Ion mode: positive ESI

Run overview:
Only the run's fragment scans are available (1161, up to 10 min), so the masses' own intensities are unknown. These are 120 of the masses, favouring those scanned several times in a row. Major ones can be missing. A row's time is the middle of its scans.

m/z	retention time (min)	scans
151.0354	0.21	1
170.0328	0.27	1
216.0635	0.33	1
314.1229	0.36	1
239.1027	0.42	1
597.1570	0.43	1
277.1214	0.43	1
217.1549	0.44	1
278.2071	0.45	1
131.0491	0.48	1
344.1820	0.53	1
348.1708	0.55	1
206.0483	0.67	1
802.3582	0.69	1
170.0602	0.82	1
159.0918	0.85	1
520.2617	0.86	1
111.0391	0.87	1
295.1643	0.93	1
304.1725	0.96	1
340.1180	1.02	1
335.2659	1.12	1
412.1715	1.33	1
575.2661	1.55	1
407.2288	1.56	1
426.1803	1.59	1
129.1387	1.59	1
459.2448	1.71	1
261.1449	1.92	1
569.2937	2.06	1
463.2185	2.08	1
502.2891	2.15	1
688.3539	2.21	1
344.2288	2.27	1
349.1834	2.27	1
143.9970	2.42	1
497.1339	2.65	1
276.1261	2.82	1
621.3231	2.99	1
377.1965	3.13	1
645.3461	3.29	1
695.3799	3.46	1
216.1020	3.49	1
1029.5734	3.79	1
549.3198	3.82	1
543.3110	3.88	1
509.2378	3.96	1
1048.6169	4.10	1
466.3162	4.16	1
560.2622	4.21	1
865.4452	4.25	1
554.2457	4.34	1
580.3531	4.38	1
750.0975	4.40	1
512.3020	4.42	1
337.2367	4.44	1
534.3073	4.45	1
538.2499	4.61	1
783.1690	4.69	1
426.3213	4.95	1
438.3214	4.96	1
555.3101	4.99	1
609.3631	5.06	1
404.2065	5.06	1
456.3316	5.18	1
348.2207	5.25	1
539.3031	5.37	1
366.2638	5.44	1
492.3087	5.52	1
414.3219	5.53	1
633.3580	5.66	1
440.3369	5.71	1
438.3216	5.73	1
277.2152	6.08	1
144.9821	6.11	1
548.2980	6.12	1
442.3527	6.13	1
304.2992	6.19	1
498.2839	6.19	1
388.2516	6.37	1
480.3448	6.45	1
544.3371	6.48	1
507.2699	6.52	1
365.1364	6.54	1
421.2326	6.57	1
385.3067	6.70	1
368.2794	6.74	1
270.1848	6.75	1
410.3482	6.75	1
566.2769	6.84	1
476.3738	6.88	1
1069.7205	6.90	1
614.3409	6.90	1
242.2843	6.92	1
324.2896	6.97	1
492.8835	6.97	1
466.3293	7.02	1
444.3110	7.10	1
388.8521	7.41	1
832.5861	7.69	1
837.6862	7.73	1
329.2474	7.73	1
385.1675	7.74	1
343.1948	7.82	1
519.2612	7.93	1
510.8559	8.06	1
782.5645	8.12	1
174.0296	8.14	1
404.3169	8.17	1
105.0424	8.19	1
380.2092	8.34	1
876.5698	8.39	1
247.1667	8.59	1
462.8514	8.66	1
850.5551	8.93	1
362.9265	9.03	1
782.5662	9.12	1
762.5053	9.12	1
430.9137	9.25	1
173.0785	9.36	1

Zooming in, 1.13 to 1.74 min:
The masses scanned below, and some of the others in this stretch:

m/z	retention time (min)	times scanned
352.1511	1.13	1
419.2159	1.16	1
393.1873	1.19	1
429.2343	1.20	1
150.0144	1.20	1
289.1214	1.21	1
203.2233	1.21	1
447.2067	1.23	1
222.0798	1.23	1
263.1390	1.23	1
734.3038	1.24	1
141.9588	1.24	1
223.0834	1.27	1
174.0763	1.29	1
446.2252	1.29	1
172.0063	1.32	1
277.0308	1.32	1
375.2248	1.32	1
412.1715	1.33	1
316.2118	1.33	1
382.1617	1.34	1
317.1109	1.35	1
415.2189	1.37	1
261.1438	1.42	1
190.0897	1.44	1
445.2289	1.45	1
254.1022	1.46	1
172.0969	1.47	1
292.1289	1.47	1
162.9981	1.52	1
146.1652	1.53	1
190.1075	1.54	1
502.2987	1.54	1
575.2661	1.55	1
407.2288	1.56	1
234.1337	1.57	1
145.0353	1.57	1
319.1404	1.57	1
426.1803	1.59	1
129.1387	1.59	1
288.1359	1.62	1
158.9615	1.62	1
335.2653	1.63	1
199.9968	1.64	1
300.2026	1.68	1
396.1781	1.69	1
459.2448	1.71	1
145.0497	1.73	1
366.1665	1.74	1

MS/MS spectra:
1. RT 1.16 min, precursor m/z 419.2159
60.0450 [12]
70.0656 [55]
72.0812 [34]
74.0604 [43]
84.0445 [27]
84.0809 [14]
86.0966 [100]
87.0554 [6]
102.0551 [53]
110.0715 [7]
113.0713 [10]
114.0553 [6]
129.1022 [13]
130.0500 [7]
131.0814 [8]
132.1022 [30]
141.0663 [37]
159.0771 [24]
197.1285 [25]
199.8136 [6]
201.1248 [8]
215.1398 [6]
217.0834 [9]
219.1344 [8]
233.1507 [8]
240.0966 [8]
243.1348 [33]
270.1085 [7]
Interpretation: Ion C17H31N4O8+, likely [M+H]+ of C17H30N4O8; structure open. Estimated probability 0.97.
Peak assignments:
  60.0450 C2H6NO+
  70.0656 C4H8N+
  72.0812 C4H10N+
  74.0604 C3H8NO+
  84.0445 C4H6NO+
  84.0809 C5H10N+
  86.0966 C5H12N+
  87.0554 C3H7N2O+
  102.0551 C4H8NO2+
  110.0715 C5H8N3+
  113.0713 C5H9N2O+
  114.0553 C5H8NO2+
  129.1022 C6H13N2O+
  130.0500 C5H8NO3+
  131.0814 C5H11N2O2+
  132.1022 C6H14NO2+
  141.0663 C6H9N2O2+
  159.0771 C6H11N2O3+
  197.1285 C10H17N2O2+
  215.1398 C10H19N2O3+
  219.1344 C9H19N2O4+
  233.1507 C10H21N2O4+
  243.1348 C11H19N2O4+
  270.1085 C11H16N3O5+

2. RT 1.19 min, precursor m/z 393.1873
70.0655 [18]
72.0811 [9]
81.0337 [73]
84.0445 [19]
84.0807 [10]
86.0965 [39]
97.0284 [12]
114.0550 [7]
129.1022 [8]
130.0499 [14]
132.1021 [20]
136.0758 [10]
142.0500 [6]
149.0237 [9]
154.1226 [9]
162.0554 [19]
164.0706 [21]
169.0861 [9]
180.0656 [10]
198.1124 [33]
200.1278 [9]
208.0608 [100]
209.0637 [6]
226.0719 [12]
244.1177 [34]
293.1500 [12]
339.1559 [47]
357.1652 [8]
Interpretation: Ion C16H29N2O9+, likely [M+H]+ of C16H28N2O9; structure open. Estimated probability 0.92. Class: Carboxylic acids and derivatives.
Peak assignments:
  70.0655 C4H8N+
  72.0811 C4H10N+
  81.0337 C5H5O+
  84.0445 C4H6NO+
  84.0807 C5H10N+
  86.0965 C5H12N+
  97.0284 C5H5O2+
  114.0550 C5H8NO2+
  129.1022 C6H13N2O+
  130.0499 C5H8NO3+
  132.1021 C6H14NO2+
  136.0758 C8H10NO+
  142.0500 C6H8NO3+
  149.0237 C8H5O3+
  154.1226 C9H16NO+
  162.0554 C9H8NO2+
  164.0706 C9H10NO2+
  169.0861 C9H13O3+
  180.0656 C9H10NO3+
  198.1124 C10H16NO3+
  200.1278 C10H18NO3+
  208.0608 C10H10NO4+
  244.1177 C11H18NO5+
  293.1500 C15H21N2O4+
  339.1559 C16H23N2O6+
  357.1652 C16H25N2O7+

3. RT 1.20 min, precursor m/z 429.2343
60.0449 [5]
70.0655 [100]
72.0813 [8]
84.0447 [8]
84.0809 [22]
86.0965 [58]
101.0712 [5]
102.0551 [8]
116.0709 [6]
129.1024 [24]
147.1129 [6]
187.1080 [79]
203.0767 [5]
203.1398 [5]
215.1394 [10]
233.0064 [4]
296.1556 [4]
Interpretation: Ion C19H33N4O7+, likely [M+H]+ of C19H32N4O7; structure open. Estimated probability 0.96.
Peak assignments:
  60.0449 C2H6NO+
  70.0655 C4H8N+
  72.0813 C4H10N+
  84.0447 C4H6NO+
  84.0809 C5H10N+
  86.0965 C5H12N+
  101.0712 C4H9N2O+
  102.0551 C4H8NO2+
  116.0709 C5H10NO2+
  129.1024 C6H13N2O+
  147.1129 C6H15N2O2+
  187.1080 C8H15N2O3+
  203.0767 C6H11N4O4+
  203.1398 C9H19N2O3+
  215.1394 C10H19N2O3+

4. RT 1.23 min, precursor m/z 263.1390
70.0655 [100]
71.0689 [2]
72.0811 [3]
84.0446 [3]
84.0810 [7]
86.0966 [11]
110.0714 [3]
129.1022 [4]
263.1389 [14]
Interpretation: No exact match. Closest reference: H-Leu-Phe-OH, CC(C)CC(N)C(=O)NC(Cc1ccccc1)C(=O)O ([M+H]+ 279.1703), shifted by -16.0313 (-CH4). 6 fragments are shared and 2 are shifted. That gives C14H18N2O3 ([M+H]+). The scaffold is a hypothesis.
Peak assignments:
  70.0655 C4H8N+
  72.0811 C4H10N+
  84.0446 C4H6NO+
  84.0810 C5H10N+
  86.0966 C5H12N+
  129.1022 C6H13N2O+
  263.1389 C14H19N2O3+ (precursor)

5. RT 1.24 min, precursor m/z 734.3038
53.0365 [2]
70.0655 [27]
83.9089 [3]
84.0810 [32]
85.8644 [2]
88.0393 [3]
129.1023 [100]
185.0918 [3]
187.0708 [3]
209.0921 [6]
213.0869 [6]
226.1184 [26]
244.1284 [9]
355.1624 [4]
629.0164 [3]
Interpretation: The ion is C29H48N7O13S+. Estimated probability 0.95.
Peak assignments:
  70.0655 C4H8N+
  84.0810 C5H10N+
  129.1023 C6H13N2O+
  209.0921 C10H13N2O3+
  213.0869 C9H13N2O4+
  226.1184 C10H16N3O3+

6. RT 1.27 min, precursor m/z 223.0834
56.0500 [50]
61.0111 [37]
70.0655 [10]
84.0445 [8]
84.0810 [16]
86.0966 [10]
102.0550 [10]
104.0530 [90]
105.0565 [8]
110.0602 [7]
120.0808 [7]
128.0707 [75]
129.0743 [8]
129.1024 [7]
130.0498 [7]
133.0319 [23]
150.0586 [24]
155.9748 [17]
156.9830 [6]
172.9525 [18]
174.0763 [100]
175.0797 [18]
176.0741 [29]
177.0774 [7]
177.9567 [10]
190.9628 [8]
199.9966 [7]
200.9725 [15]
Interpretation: [M+H]+ of C8H15NO4S; best candidate, uncertain: N-lactoyl-Methionine, CSCCC(NC(=O)C(C)O)C(=O)O. Estimated probability 0.70. Class: Carboxylic acids and derivatives. What was isolated is the M+1 isotope of that ion.

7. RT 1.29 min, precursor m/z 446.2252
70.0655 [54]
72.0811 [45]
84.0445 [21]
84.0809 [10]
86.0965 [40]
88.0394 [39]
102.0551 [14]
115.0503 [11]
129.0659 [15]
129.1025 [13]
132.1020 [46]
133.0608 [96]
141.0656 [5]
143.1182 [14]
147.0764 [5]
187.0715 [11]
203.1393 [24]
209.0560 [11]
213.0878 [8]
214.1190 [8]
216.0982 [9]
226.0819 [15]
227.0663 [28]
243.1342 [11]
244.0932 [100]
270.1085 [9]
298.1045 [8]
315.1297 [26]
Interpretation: Ion C18H32N5O8+, likely [M+H]+ of C18H31N5O8; structure open. Estimated probability 0.93.
Peak assignments:
  70.0655 C4H8N+
  72.0811 C4H10N+
  84.0445 C4H6NO+
  84.0809 C5H10N+
  86.0965 C5H12N+
  88.0394 C3H6NO2+
  102.0551 C4H8NO2+
  115.0503 C4H7N2O2+
  129.0659 C5H9N2O2+
  129.1025 C6H13N2O+
  132.1020 C6H14NO2+
  133.0608 C4H9N2O3+
  141.0656 C6H9N2O2+
  143.1182 C7H15N2O+
  147.0764 C5H11N2O3+
  187.0715 C7H11N2O4+
  203.1393 C9H19N2O3+
  209.0560 C9H9N2O4+
  213.0878 C9H13N2O4+
  214.1190 C9H16N3O3+
  216.0982 C8H14N3O4+
  226.0819 C9H12N3O4+
  227.0663 C9H11N2O5+
  243.1342 C11H19N2O4+
  244.0932 C9H14N3O5+
  270.1085 C11H16N3O5+
  298.1045 C12H16N3O6+
  315.1297 C12H19N4O6+
Candidates for C18H31N5O8 [M+H]+, with the chance of each:
  0.11 CC(C)CC(NC(=O)C(C)NC(=O)C(CCC(N)=O)NC(=O)C(N)CC(=O)O)C(=O)O (in silico)
  0.04 CCC(C)C(NC(=O)C(C)NC(=O)C(CCC(N)=O)NC(=O)C(N)CC(=O)O)C(=O)O (in silico)
  0.85 none of these

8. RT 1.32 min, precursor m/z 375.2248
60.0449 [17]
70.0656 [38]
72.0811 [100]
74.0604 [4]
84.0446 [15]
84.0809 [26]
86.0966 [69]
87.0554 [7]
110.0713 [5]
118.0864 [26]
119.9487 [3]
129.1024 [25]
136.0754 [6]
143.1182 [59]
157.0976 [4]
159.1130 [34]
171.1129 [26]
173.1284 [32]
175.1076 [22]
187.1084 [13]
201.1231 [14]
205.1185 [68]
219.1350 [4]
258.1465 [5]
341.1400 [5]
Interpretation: Ion C16H31N4O6+, likely [M+H]+ of C16H30N4O6; structure open. Estimated probability 0.99.
Peak assignments:
  60.0449 C2H6NO+
  70.0656 C4H8N+
  72.0811 C4H10N+
  84.0446 C4H6NO+
  84.0809 C5H10N+
  86.0966 C5H12N+
  87.0554 C3H7N2O+
  110.0713 C5H8N3+
  118.0864 C5H12NO2+
  129.1024 C6H13N2O+
  136.0754 C8H10NO+
  143.1182 C7H15N2O+
  159.1130 C7H15N2O2+
  171.1129 C8H15N2O2+
  173.1284 C8H17N2O2+
  175.1076 C7H15N2O3+
  187.1084 C8H15N2O3+
  201.1231 C9H17N2O3+
  205.1185 C8H17N2O4+
  219.1350 C9H19N2O4+

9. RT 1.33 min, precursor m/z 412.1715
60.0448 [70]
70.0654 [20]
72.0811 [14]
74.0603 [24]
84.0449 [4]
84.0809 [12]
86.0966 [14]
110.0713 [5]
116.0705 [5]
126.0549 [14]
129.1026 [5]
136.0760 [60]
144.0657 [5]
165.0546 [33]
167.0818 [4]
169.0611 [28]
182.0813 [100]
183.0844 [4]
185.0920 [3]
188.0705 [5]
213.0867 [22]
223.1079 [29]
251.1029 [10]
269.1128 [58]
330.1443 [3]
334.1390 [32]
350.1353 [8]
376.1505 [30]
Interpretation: Ion C18H26N3O8+, likely [M+H]+ of C18H25N3O8; structure open. Estimated probability 0.97. Class: Polypeptides.
Peak assignments:
  60.0448 C2H6NO+
  70.0654 C4H8N+
  72.0811 C4H10N+
  74.0603 C3H8NO+
  84.0449 C4H6NO+
  84.0809 C5H10N+
  86.0966 C5H12N+
  110.0713 C5H8N3+
  116.0705 C5H10NO2+
  126.0549 C6H8NO2+
  129.1026 C6H13N2O+
  136.0760 C8H10NO+
  144.0657 C6H10NO3+
  165.0546 C9H9O3+
  167.0818 C8H11N2O2+
  169.0611 C7H9N2O3+
  182.0813 C9H12NO3+
  188.0705 C11H10NO2+
  213.0867 C9H13N2O4+
  223.1079 C11H15N2O3+
  251.1029 C12H15N2O4+
  269.1128 C12H17N2O5+
  334.1390 C16H20N3O5+
  350.1353 C16H20N3O6+
  376.1505 C18H22N3O6+

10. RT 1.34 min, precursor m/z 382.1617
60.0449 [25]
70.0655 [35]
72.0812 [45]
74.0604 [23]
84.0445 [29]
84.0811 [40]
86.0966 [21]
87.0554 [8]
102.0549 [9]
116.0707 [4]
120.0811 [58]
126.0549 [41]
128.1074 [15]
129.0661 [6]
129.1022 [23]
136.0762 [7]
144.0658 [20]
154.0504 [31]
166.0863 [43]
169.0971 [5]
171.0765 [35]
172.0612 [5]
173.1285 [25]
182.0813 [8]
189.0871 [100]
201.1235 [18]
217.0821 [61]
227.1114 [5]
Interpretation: Ion C17H24N3O7+, likely [M+H]+ of C17H23N3O7; structure open. Estimated probability 0.95.
Peak assignments:
  60.0449 C2H6NO+
  70.0655 C4H8N+
  72.0812 C4H10N+
  74.0604 C3H8NO+
  84.0445 C4H6NO+
  84.0811 C5H10N+
  86.0966 C5H12N+
  87.0554 C3H7N2O+
  102.0549 C4H8NO2+
  116.0707 C5H10NO2+
  120.0811 C8H10N+
  126.0549 C6H8NO2+
  128.1074 C7H14NO+
  129.0661 C5H9N2O2+
  129.1022 C6H13N2O+
  136.0762 C8H10NO+
  144.0658 C6H10NO3+
  154.0504 C7H8NO3+
  166.0863 C9H12NO2+
  169.0971 C8H13N2O2+
  171.0765 C7H11N2O3+
  172.0612 C7H10NO4+
  173.1285 C8H17N2O2+
  182.0813 C9H12NO3+
  189.0871 C7H13N2O4+
  201.1235 C9H17N2O3+
  217.0821 C8H13N2O5+
Candidates for C17H23N3O7 [M+H]+, with the chance of each:
  0.09 Asp-Thr-Phe, CC(O)C(NC(=O)C(N)CC(=O)O)C(=O)NC(Cc1ccccc1)C(=O)O
  0.07 Ser-Glu-Phe, NC(CO)C(=O)NC(CCC(=O)O)C(=O)NC(Cc1ccccc1)C(=O)O
  0.04 Glu-Ser-Phe, NC(CCC(=O)O)C(=O)NC(CO)C(=O)NC(Cc1ccccc1)C(=O)O
  0.80 none of these

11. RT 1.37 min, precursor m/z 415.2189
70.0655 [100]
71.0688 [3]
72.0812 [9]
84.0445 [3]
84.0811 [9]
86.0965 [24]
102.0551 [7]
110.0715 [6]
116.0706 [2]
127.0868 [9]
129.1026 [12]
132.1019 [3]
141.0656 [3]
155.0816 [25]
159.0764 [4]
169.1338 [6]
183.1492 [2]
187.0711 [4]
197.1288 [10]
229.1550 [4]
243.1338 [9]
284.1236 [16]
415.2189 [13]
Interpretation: Ion C18H31N4O7+, likely [M+H]+ of C18H30N4O7; structure open. Estimated probability 0.98. Class: Polypeptides.
Peak assignments:
  70.0655 C4H8N+
  72.0812 C4H10N+
  84.0811 C5H10N+
  86.0965 C5H12N+
  102.0551 C4H8NO2+
  110.0715 C5H8N3+
  127.0868 C6H11N2O+
  129.1026 C6H13N2O+
  155.0816 C7H11N2O2+
  169.1338 C9H17N2O+
  197.1288 C10H17N2O2+
  243.1338 C11H19N2O4+
  284.1236 C12H18N3O5+
  415.2189 C18H31N4O7+ (precursor)
Candidates for C18H30N4O7 [M+H]+, with the chance of each:
  0.10 CCC(C)C(NC(=O)C(CCC(=O)O)NC(=O)CNC(=O)C1CCCN1)C(=O)O (in silico)
  0.09 CC(C)CC(NC(=O)C(CCC(=O)O)NC(=O)CNC(=O)C1CCCN1)C(=O)O (in silico)
  0.81 none of these

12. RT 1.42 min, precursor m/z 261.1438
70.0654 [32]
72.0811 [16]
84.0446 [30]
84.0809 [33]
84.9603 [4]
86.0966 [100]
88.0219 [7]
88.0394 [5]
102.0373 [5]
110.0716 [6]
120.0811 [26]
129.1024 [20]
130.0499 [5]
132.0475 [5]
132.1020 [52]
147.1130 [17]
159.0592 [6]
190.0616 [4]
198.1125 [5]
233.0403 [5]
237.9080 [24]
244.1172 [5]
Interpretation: Ion C11H21N2O5+, likely [M+H]+ of C11H20N2O5; structure open. Estimated probability 0.95. Class: Carboxylic acids and derivatives.
Peak assignments:
  70.0654 C4H8N+
  72.0811 C4H10N+
  84.0446 C4H6NO+
  84.0809 C5H10N+
  86.0966 C5H12N+
  88.0394 C3H6NO2+
  120.0811 C8H10N+
  129.1024 C6H13N2O+
  130.0499 C5H8NO3+
  132.1020 C6H14NO2+
  147.1130 C6H15N2O2+
  198.1125 C10H16NO3+
  244.1172 C11H18NO5+
Candidates for C11H20N2O5 [M+H]+, with the chance of each:
  0.07 gamma-Glu-Ile, CCC(C)C(NC(=O)CCC(N)C(=O)O)C(=O)O
  0.04 gamma-Glutamylleucine, CC(C)CC(NC(=O)CCC(N)C(=O)O)C(=O)O
  0.89 none of these

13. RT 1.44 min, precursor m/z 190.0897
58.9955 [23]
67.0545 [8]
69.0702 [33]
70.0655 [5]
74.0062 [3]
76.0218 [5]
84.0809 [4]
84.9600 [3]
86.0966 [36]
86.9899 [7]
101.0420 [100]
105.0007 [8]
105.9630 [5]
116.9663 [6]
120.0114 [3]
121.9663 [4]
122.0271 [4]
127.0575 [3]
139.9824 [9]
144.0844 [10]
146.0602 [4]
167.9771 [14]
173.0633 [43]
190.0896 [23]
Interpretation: Ion C8H16NO2S+, likely [M+H]+ of C8H15NO2S; structure open. Estimated probability 0.99. Class: Carboxylic acids and derivatives.
Peak assignments:
  58.9955 C2H3S+
  67.0545 C5H7+
  69.0702 C5H9+
  70.0655 C4H8N+
  76.0218 C2H6NS+
  84.0809 C5H10N+
  86.0966 C5H12N+
  86.9899 C3H3OS+
  101.0420 C5H9S+
  105.0007 C3H5O2S+
  122.0271 C3H8NO2S+
  144.0844 C7H14NS+
  173.0633 C8H13O2S+
  190.0896 C8H16NO2S+ (precursor)
Candidates for C8H15NO2S [M+H]+, with the chance of each:
  0.10 2-(2-methylpropyl)-1,3-thiazolidine-4-carboxylic acid, CC(C)CC1NC(C(=O)O)CS1
  0.10 2-butan-2-yl-1,3-thiazolidine-4-carboxylic acid, CCC(C)C1NC(C(=O)O)CS1
  0.07 2-butyl-1,3-thiazolidine-4-carboxylic acid, CCCCC1NC(C(=O)O)CS1
  0.04 2-(tert-butyl)-1,3-thiazolane-4-carboxylic acid, CC(C)(C)C1NC(C(=O)O)CS1
  0.03 2,2-diethyl-1,3-thiazolidine-4-carboxylic acid, CCC1(CC)NC(C(=O)O)CS1
  0.66 none of these

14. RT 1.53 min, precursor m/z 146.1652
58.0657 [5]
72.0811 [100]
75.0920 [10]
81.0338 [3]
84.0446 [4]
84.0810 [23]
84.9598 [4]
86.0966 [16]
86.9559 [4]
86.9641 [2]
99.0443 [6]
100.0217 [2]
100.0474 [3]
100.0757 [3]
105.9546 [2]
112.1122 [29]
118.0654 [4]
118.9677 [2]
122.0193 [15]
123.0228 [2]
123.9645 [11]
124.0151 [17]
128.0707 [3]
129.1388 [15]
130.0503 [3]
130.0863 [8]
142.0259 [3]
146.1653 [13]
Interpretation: Likely spermidine, NCCCCNCCCN (C7H19N3, [M+H]+). Estimated probability 0.78. Class: Organonitrogen compounds. A better scan would help confirm this.
Peak assignments:
  58.0657 C3H8N+
  72.0811 C4H10N+ (*CCCCN)
  75.0920 C3H11N2+
  86.0966 C5H12N+
  129.1388 C7H17N2+
  146.1653 C7H20N3+ (precursor)
Candidates for C7H19N3 [M+H]+, with the chance of each:
  0.78 spermidine, NCCCCNCCCN
  0.22 none of these

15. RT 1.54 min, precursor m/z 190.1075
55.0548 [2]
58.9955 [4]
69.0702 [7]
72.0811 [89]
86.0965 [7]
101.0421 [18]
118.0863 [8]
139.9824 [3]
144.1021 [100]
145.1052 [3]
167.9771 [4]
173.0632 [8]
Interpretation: The ion is C8H16NO4+. Estimated probability 1.00.
Peak assignments:
  69.0702 C5H9+
  72.0811 C4H10N+
  86.0965 C5H12N+
  118.0863 C5H12NO2+
  144.1021 C7H14NO2+

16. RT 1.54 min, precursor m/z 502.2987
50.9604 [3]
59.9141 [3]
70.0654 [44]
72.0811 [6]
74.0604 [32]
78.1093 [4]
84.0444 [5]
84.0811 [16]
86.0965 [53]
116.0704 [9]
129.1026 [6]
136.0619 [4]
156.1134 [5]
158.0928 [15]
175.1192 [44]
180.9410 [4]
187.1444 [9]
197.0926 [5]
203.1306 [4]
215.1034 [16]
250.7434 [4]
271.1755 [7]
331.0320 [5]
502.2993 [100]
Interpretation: Ion C21H40N7O7+, likely [M+H]+ of C21H39N7O7; structure open. Estimated probability 0.91. Class: Carboxylic acids and derivatives.
Peak assignments:
  70.0654 C4H8N+
  72.0811 C4H10N+
  74.0604 C3H8NO+
  84.0444 C4H6NO+
  84.0811 C5H10N+
  86.0965 C5H12N+
  116.0704 C5H10NO2+
  129.1026 C6H13N2O+
  136.0619 C5H6N5+
  156.1134 C7H14N3O+
  158.0928 C6H12N3O2+
  175.1192 C6H15N4O2+
  187.1444 C9H19N2O2+
  197.0926 C9H13N2O3+
  502.2993 C21H40N7O7+ (precursor)

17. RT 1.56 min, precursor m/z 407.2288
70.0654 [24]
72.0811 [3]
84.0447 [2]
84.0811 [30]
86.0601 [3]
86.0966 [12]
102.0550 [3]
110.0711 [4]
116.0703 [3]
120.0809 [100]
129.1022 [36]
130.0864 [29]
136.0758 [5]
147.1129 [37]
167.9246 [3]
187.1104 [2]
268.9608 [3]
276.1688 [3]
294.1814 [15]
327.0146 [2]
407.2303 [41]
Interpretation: Ion C20H31N4O5+, likely [M+H]+ of C20H30N4O5; structure open. Estimated probability 0.99. Class: Polypeptides.
Peak assignments:
  70.0654 C4H8N+
  84.0811 C5H10N+
  86.0966 C5H12N+
  120.0809 C8H10N+
  129.1022 C6H13N2O+
  130.0864 C6H12NO2+
  136.0758 C8H10NO+
  147.1129 C6H15N2O2+
  294.1814 C15H24N3O3+
  407.2303 C20H31N4O5+ (precursor)
Candidates for C20H30N4O5 [M+H]+, with the chance of each:
  0.22 CC(=O)NC(C)C(=O)NC(Cc1ccccc1)C(=O)NC(CCCCN)C(=O)O (in silico)
  0.78 none of these

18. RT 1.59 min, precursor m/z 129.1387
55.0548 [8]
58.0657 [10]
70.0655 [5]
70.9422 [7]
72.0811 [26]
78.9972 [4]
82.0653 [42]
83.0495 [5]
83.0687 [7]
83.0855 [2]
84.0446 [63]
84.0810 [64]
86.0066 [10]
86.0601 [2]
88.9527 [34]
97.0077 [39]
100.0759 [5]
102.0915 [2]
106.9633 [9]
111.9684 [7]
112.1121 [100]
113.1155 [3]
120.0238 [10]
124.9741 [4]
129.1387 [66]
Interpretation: Comes out with scan 14, and together they fit one molecule, C7H19N3, as [M+H]+ there and [M+H-NH3]+ here. The ion is then C7H17N2+.
Peak assignments:
  55.0548 C4H7+
  58.0657 C3H8N+
  70.0655 C4H8N+
  72.0811 C4H10N+
  84.0810 C5H10N+
  112.1121 C7H14N+
  129.1387 C7H17N2+ (precursor)

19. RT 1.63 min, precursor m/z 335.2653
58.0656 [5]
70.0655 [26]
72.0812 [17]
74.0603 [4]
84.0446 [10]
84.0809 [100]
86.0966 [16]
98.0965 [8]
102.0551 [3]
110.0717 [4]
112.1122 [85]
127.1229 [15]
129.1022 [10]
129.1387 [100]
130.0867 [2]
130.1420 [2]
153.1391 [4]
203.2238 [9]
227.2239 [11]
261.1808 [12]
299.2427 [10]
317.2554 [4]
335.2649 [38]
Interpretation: Ion C15H35N4O4+, likely [M+H]+ of C15H34N4O4; structure open. Estimated probability 0.88.
Peak assignments:
  58.0656 C3H8N+
  70.0655 C4H8N+
  72.0812 C4H10N+
  84.0446 C4H6NO+
  84.0809 C5H10N+
  86.0966 C5H12N+
  98.0965 C6H12N+
  112.1122 C7H14N+
  127.1229 C7H15N2+
  129.1022 C6H13N2O+
  129.1387 C7H17N2+
  153.1391 C9H17N2+
  203.2238 C10H27N4+
  227.2239 C12H27N4+
  261.1808 C12H25N2O4+
  317.2554 C15H33N4O3+
  335.2649 C15H35N4O4+ (precursor)
Candidates for C15H34N4O4 [M+H]+, with the chance of each:
  0.06 NCCCNCCCCNCCCNC1OCC(O)C(O)C1O (in silico)
  0.06 NCCCNCCCCNCCCNC1OC(CO)C(O)C1O (in silico)
  0.88 none of these

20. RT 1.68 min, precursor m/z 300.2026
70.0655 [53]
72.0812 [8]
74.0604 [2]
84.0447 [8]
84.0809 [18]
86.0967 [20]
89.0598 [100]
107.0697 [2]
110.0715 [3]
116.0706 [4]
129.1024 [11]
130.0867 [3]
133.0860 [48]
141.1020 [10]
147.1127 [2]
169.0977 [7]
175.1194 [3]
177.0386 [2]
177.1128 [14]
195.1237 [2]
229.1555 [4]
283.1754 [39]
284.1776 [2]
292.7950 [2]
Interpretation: The ion is C12H30NO7+. Estimated probability 1.00. Class: Organooxygen compounds.
Peak assignments:
  89.0598 C4H9O2+
  133.0860 C6H13O3+
  283.1754 C12H27O7+

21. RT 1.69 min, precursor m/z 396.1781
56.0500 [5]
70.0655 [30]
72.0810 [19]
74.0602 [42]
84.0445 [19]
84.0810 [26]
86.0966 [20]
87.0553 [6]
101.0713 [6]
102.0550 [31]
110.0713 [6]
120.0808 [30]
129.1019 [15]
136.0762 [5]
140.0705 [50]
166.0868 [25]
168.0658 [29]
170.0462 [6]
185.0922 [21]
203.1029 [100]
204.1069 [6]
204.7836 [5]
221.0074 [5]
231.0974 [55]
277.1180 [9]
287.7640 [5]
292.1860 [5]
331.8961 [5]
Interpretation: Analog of Glu-Val-Phe (CC(C)C(NC(=O)C(N)CCC(=O)O)C(=O)NC(Cc1ccccc1)C(=O)O); mass difference +1.9793, +O -CH2. (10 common, 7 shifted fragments) So [M+H]+ of C18H25N3O7. The formula is firmer than the structure.
Peak assignments:
  56.0500 C3H6N+
  70.0655 C4H8N+
  72.0810 C4H10N+
  74.0602 C3H8NO+
  84.0445 C4H6NO+
  84.0810 C5H10N+
  86.0966 C5H12N+
  87.0553 C3H7N2O+
  102.0550 C4H8NO2+
  110.0713 C5H8N3+
  120.0808 C8H10N+
  129.1019 C6H13N2O+
  136.0762 C8H10NO+
  140.0705 C7H10NO2+
  166.0868 C9H12NO2+
  168.0658 C8H10NO3+
  185.0922 C8H13N2O3+
  203.1029 C8H15N2O4+
  231.0974 C9H15N2O5+

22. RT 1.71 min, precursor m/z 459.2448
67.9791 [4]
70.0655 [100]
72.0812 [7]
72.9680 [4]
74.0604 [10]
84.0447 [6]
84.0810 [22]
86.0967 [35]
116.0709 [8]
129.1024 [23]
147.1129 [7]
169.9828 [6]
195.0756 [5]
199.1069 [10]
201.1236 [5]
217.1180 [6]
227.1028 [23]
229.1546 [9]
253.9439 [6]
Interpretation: Ion C20H35N4O8+, likely [M+H]+ of C20H34N4O8; structure open. Estimated probability 0.94.
Peak assignments:
  70.0655 C4H8N+
  72.0812 C4H10N+
  74.0604 C3H8NO+
  84.0447 C4H6NO+
  84.0810 C5H10N+
  86.0967 C5H12N+
  116.0709 C5H10NO2+
  129.1024 C6H13N2O+
  147.1129 C6H15N2O2+
  169.9828 C4N3O5+
  199.1069 C9H15N2O3+
  201.1236 C9H17N2O3+
  217.1180 C9H17N2O4+
  227.1028 C10H15N2O4+
  229.1546 C11H21N2O3+
Candidates for C20H34N4O8 [M+H]+, with the chance of each:
  0.11 CCC(C)C(NC(=O)C1CCCN1C(=O)C(CCC(=O)O)NC(=O)C(N)C(C)O)C(=O)O (in silico)
  0.03 CC(C)CC(NC(=O)C1CCCN1C(=O)C(CCC(=O)O)NC(=O)C(N)C(C)O)C(=O)O (in silico)
  0.86 none of these

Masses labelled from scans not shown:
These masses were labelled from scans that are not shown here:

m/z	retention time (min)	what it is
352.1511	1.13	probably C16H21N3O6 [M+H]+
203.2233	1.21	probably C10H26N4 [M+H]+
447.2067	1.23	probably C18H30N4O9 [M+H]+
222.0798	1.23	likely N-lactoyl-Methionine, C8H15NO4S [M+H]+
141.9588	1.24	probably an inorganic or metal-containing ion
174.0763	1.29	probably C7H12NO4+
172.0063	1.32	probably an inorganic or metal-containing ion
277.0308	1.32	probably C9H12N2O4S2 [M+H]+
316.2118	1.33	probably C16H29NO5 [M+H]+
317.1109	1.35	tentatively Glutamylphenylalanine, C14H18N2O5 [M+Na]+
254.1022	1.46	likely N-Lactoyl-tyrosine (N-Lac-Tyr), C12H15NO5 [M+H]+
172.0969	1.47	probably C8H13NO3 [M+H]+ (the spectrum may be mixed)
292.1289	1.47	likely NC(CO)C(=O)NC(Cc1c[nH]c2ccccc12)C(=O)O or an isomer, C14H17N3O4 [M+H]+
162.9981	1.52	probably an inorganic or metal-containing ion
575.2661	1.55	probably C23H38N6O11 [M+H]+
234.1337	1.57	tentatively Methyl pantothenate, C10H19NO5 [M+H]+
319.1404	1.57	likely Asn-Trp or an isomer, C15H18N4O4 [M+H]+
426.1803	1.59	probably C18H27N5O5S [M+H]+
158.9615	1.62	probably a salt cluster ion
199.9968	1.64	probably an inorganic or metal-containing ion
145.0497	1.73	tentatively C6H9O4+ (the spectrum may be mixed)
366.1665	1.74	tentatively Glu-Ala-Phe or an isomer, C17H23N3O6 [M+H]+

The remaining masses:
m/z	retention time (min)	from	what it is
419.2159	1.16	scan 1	probably C17H30N4O8 [M+H]+
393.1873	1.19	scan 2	probably C16H28N2O9 [M+H]+
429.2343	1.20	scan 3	probably C19H32N4O7 [M+H]+
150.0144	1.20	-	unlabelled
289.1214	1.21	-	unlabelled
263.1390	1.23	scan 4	probably C14H18N2O3 [M+H]+
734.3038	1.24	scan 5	C29H48N7O13S+
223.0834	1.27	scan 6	perhaps an isotope peak of C8H16NO4S+
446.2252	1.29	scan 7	probably C18H31N5O8 [M+H]+
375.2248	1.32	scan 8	probably C16H30N4O6 [M+H]+
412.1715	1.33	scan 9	probably C18H25N3O8 [M+H]+
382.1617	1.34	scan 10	probably C17H23N3O7 [M+H]+
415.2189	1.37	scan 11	probably C18H30N4O7 [M+H]+
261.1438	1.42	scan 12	probably C11H20N2O5 [M+H]+
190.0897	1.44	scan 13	probably C8H15NO2S [M+H]+
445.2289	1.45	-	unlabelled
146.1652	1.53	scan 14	likely spermidine, C7H19N3 [M+H]+
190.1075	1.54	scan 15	C8H16NO4+
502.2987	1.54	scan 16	probably C21H39N7O7 [M+H]+
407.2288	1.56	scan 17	probably C20H30N4O5 [M+H]+
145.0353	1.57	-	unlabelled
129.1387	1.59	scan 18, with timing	probably [M+H-NH3]+ of the molecule that gives 146.1652 (likely spermidine)
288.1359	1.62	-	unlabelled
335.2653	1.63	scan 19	probably C15H34N4O4 [M+H]+
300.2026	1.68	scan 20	C12H30NO7+
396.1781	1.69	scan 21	probably C18H25N3O7 [M+H]+
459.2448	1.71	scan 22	probably C20H34N4O8 [M+H]+

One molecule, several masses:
- At 1.53 min, 2 masses probably come from one molecule, likely spermidine (C7H19N3): 146.1652 [M+H]+ and 129.1387 [M+H-NH3]+.